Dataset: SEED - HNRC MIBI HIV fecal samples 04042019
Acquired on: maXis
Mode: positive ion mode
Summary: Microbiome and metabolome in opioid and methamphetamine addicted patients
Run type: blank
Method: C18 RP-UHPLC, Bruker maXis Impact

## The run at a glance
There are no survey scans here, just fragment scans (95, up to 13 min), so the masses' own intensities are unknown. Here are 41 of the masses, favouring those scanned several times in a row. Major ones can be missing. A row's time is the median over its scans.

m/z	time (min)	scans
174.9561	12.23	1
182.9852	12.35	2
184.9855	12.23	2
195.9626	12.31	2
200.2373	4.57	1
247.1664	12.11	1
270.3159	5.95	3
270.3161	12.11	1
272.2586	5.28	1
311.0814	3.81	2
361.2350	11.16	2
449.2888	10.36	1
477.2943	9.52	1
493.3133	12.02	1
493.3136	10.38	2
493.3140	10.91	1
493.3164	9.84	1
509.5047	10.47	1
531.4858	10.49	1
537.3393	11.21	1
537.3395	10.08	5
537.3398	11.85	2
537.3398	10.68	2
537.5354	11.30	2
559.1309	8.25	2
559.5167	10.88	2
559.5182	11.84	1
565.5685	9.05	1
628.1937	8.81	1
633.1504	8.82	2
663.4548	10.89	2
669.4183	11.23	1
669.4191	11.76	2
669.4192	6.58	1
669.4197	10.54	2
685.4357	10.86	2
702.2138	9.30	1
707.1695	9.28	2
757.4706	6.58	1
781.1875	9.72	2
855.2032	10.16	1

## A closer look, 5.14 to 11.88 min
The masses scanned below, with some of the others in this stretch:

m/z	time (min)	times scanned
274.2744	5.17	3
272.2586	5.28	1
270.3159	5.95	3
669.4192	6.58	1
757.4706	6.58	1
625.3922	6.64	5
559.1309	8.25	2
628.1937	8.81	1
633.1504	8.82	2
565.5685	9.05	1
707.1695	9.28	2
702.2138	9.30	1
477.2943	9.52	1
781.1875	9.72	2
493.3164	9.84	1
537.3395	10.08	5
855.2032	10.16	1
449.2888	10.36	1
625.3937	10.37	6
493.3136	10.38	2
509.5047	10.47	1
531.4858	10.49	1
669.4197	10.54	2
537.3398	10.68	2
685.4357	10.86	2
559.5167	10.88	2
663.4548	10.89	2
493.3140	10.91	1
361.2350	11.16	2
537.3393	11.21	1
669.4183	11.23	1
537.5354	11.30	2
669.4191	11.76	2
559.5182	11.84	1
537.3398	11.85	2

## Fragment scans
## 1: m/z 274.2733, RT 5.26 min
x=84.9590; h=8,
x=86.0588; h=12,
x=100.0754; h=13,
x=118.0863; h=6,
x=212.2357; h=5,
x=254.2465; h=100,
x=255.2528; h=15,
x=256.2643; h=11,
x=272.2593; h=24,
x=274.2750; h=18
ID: Composition C16H36NO2+; not identified further.

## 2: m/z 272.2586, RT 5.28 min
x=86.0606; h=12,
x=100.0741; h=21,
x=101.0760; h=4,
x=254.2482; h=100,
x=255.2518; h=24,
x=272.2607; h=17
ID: Ion C16H34NO2+, likely [M+H]+ of C16H33NO2; structure open. (p = 0.81).
Possible structures for C16H33NO2 [M+H]+ (probability):
CCCCCCCCCCCCN1CCOC(O)C1 (in silico) (0.11)
other (0.89)
Peaks:
86.0606: C4H8NO+ loss of C12H26O
254.2482: C16H32NO+ loss of H2O
272.2607: C16H34NO2+ (precursor)

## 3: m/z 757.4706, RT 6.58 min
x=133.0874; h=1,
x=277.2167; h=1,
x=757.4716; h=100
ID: Composition C38H70NaO13+; not identified further. Another ion of the same compound would help confirm this.

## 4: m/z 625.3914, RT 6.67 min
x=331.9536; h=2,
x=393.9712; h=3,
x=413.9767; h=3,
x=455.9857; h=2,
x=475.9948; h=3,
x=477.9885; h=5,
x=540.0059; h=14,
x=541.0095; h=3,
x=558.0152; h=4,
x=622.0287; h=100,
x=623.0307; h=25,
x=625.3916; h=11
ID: Composition C32H58NaO10+; not identified further. Another ion of the same compound would help confirm this. Some main peaks are unassigned, so the spectrum may be mixed.

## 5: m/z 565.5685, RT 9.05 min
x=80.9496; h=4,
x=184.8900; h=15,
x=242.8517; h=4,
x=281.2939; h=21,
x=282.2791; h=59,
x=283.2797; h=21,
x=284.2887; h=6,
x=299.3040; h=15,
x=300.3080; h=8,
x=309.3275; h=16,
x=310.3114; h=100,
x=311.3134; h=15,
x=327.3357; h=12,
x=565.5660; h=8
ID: [M+H]+ of C36H72N2O2; probably N-[2-(hexadecanoylamino)ethyl]octadecanamide, CCCCCCCCCCCCCCCCCC(=O)NCCNC(=O)CCCCCCCCCCCCCCC or a near isomer. (p = 0.73). Class: Fatty Acyls.
Peaks:
281.2939: C18H37N2+
282.2791: C18H36NO+
299.3040: C18H39N2O+
309.3275: C20H41N2+
310.3114: C20H40NO+
327.3357: C20H43N2O+
565.5660: C36H73N2O2+ (precursor)

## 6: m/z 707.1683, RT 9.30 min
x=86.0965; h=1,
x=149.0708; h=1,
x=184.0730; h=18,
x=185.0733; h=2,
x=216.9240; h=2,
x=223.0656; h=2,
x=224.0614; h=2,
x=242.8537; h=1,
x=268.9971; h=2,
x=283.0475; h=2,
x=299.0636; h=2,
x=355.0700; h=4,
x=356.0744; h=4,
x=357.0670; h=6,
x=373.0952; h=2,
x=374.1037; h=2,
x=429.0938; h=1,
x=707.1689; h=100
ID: Likely siloxane background ion. A better scan would help confirm this. (p = 0.93)

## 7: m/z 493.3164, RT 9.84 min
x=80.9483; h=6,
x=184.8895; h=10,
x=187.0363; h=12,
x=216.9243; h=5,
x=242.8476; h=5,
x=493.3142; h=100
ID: Best ion formula, uncertain: C26H46NaO7+. Another ion of the same compound would help confirm this.

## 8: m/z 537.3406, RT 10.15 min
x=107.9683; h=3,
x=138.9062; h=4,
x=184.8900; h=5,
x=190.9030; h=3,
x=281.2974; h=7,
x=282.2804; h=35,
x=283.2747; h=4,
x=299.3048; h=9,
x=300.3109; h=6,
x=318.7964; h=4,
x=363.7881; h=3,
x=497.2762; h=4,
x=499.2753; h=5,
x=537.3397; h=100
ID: Best ion formula, uncertain: C28H50NaO8+. Another ion of the same compound would help confirm this.

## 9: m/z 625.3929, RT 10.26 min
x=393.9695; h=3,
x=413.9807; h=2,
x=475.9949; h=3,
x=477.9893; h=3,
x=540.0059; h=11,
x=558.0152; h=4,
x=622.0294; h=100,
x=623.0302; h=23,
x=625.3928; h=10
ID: Best ion formula, uncertain: C32H58NaO10+. Another ion of the same compound would help confirm this. Some main peaks are unassigned, so the spectrum may be mixed.

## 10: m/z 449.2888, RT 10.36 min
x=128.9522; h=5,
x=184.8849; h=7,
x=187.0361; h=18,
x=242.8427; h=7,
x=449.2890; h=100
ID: Composition C24H42NaO6+; not identified further. Another ion of the same compound would help confirm this.

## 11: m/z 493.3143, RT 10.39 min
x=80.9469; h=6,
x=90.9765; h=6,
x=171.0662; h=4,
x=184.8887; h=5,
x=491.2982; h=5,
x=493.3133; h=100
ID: Composition C26H46NaO7+; not identified further. Another ion of the same compound would help confirm this.

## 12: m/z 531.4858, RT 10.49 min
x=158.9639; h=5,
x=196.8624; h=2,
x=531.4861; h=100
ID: Composition C32H64N2NaO2+; not identified further. Another ion of the same compound would help confirm this.

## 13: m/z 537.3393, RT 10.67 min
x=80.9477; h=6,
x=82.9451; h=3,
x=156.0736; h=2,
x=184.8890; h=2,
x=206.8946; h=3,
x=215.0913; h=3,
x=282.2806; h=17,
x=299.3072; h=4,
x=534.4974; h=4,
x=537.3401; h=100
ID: Best ion formula, uncertain: C28H50NaO8+. Another ion of the same compound would help confirm this.

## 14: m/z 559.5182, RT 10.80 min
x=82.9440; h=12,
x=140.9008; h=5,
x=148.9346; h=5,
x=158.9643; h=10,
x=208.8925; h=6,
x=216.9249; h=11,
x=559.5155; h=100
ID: Likely inorganic or metal-containing ion. A better scan would help confirm this. (p = 0.68)

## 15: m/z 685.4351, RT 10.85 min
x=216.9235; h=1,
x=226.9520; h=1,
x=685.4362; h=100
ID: Composition C42H63NaO4P+; not identified further. Another ion of the same compound would help confirm this.

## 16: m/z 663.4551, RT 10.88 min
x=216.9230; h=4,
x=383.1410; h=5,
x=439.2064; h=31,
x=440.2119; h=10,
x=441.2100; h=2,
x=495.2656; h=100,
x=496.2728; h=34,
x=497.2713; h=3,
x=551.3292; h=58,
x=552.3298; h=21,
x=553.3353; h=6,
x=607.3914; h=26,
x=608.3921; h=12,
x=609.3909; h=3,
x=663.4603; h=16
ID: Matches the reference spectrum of Tris(2,4-di-tert-butylphenyl)phosphate. Formula C42H63O4P, ion [M+H]+, structure CC(C)(C)c1ccc(OP(=O)(Oc2ccc(C(C)(C)C)cc2C(C)(C)C)Oc2ccc(C(C)(C)C)cc2C(C)(C)C)c(C(C)(C)C)c1. Stereochemistry is not determined.
Peaks:
383.1410: C22H24O4P+
439.2064: C26H32O4P+
495.2656: C30H40O4P+ loss of C12H24
551.3292: C34H48O4P+ loss of C8H16
607.3914: C38H56O4P+ loss of C4H8
663.4603: C42H64O4P+ (precursor)

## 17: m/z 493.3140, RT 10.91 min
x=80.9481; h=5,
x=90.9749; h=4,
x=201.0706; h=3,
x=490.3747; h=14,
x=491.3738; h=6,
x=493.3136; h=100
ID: Composition C26H46NaO7+; not identified further. Another ion of the same compound would help confirm this.

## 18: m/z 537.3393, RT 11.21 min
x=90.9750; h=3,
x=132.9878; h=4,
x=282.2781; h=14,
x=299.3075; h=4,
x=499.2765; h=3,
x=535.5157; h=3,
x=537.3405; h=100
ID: Best ion formula, uncertain: C28H50NaO8+. Another ion of the same compound would help confirm this.

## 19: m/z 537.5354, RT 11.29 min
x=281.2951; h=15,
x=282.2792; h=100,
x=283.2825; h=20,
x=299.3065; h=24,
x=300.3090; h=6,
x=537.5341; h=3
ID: [M+H]+ of C34H68N2O2; a weak lead is N-[2-(hexadecanoylamino)ethyl]hexadecanamide, CCCCCCCCCCCCCCCC(=O)NCCNC(=O)CCCCCCCCCCCCCCC or something close to it. (p = 0.68).
Peaks:
281.2951: C18H37N2+
282.2792: C18H36NO+
299.3065: C18H39N2O+
537.5341: C34H69N2O2+ (precursor)

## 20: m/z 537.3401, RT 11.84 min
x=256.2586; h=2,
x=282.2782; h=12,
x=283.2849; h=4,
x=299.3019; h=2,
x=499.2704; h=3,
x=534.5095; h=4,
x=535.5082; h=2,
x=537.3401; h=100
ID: Best ion formula, uncertain: C28H50NaO8+. Another ion of the same compound would help confirm this.

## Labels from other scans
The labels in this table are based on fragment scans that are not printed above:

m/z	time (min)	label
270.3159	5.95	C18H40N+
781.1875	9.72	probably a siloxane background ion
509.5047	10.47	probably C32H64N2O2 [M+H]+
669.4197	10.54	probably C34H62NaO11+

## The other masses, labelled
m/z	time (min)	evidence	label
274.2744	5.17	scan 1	probably C16H36NO2+
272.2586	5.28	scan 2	probably C16H33NO2 [M+H]+
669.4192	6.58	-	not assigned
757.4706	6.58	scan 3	probably C38H70NaO13+
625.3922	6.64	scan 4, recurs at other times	probably C32H58NaO10+ (the spectrum may be mixed) (perhaps background, or a peak's tail)
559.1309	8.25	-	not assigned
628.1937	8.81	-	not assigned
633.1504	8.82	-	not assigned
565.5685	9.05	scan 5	likely N-[2-(hexadecanoylamino)ethyl]octadecanamide or an isomer, C36H72N2O2 [M+H]+, usually a lab contaminant
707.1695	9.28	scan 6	probably a siloxane background ion
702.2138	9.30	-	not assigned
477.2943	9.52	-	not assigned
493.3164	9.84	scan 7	tentatively C26H46NaO7+
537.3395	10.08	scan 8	tentatively C28H50NaO8+
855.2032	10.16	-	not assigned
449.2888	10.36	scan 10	probably C24H42NaO6+
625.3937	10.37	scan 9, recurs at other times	tentatively C32H58NaO10+ (the spectrum may be mixed) (perhaps background, or a peak's tail)
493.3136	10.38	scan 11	probably C26H46NaO7+
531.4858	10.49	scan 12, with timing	probably [M+Na]+ of the molecule that gives 509.5047 (C32H64N2O2)
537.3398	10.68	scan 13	tentatively C28H50NaO8+
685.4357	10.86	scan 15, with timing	probably [M+Na]+ of the molecule that gives 663.4548 (putatively Tris(2,4-di-tert-butylphenyl)phosphate), usually a lab contaminant
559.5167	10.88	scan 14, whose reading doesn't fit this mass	not assigned
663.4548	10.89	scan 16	putatively Tris(2,4-di-tert-butylphenyl)phosphate, C42H63O4P [M+H]+, usually a lab contaminant
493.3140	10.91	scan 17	probably C26H46NaO7+
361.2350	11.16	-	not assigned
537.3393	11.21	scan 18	tentatively C28H50NaO8+
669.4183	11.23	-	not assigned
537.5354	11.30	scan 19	tentatively N-[2-(hexadecanoylamino)ethyl]hexadecanamide or an isomer, C34H68N2O2 [M+H]+, usually a lab contaminant
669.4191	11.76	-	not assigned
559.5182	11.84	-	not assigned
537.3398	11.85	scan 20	tentatively C28H50NaO8+

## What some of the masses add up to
- At 10.47 min, 2 masses probably come from one molecule, C32H64N2O2: 509.5047 [M+H]+ and 531.4858 [M+Na]+.
- At 10.89 min, 2 masses probably come from one molecule, putatively Tris(2,4-di-tert-butylphenyl)phosphate (C42H63O4P), usually a lab contaminant: 663.4548 [M+H]+ and 685.4357 [M+Na]+.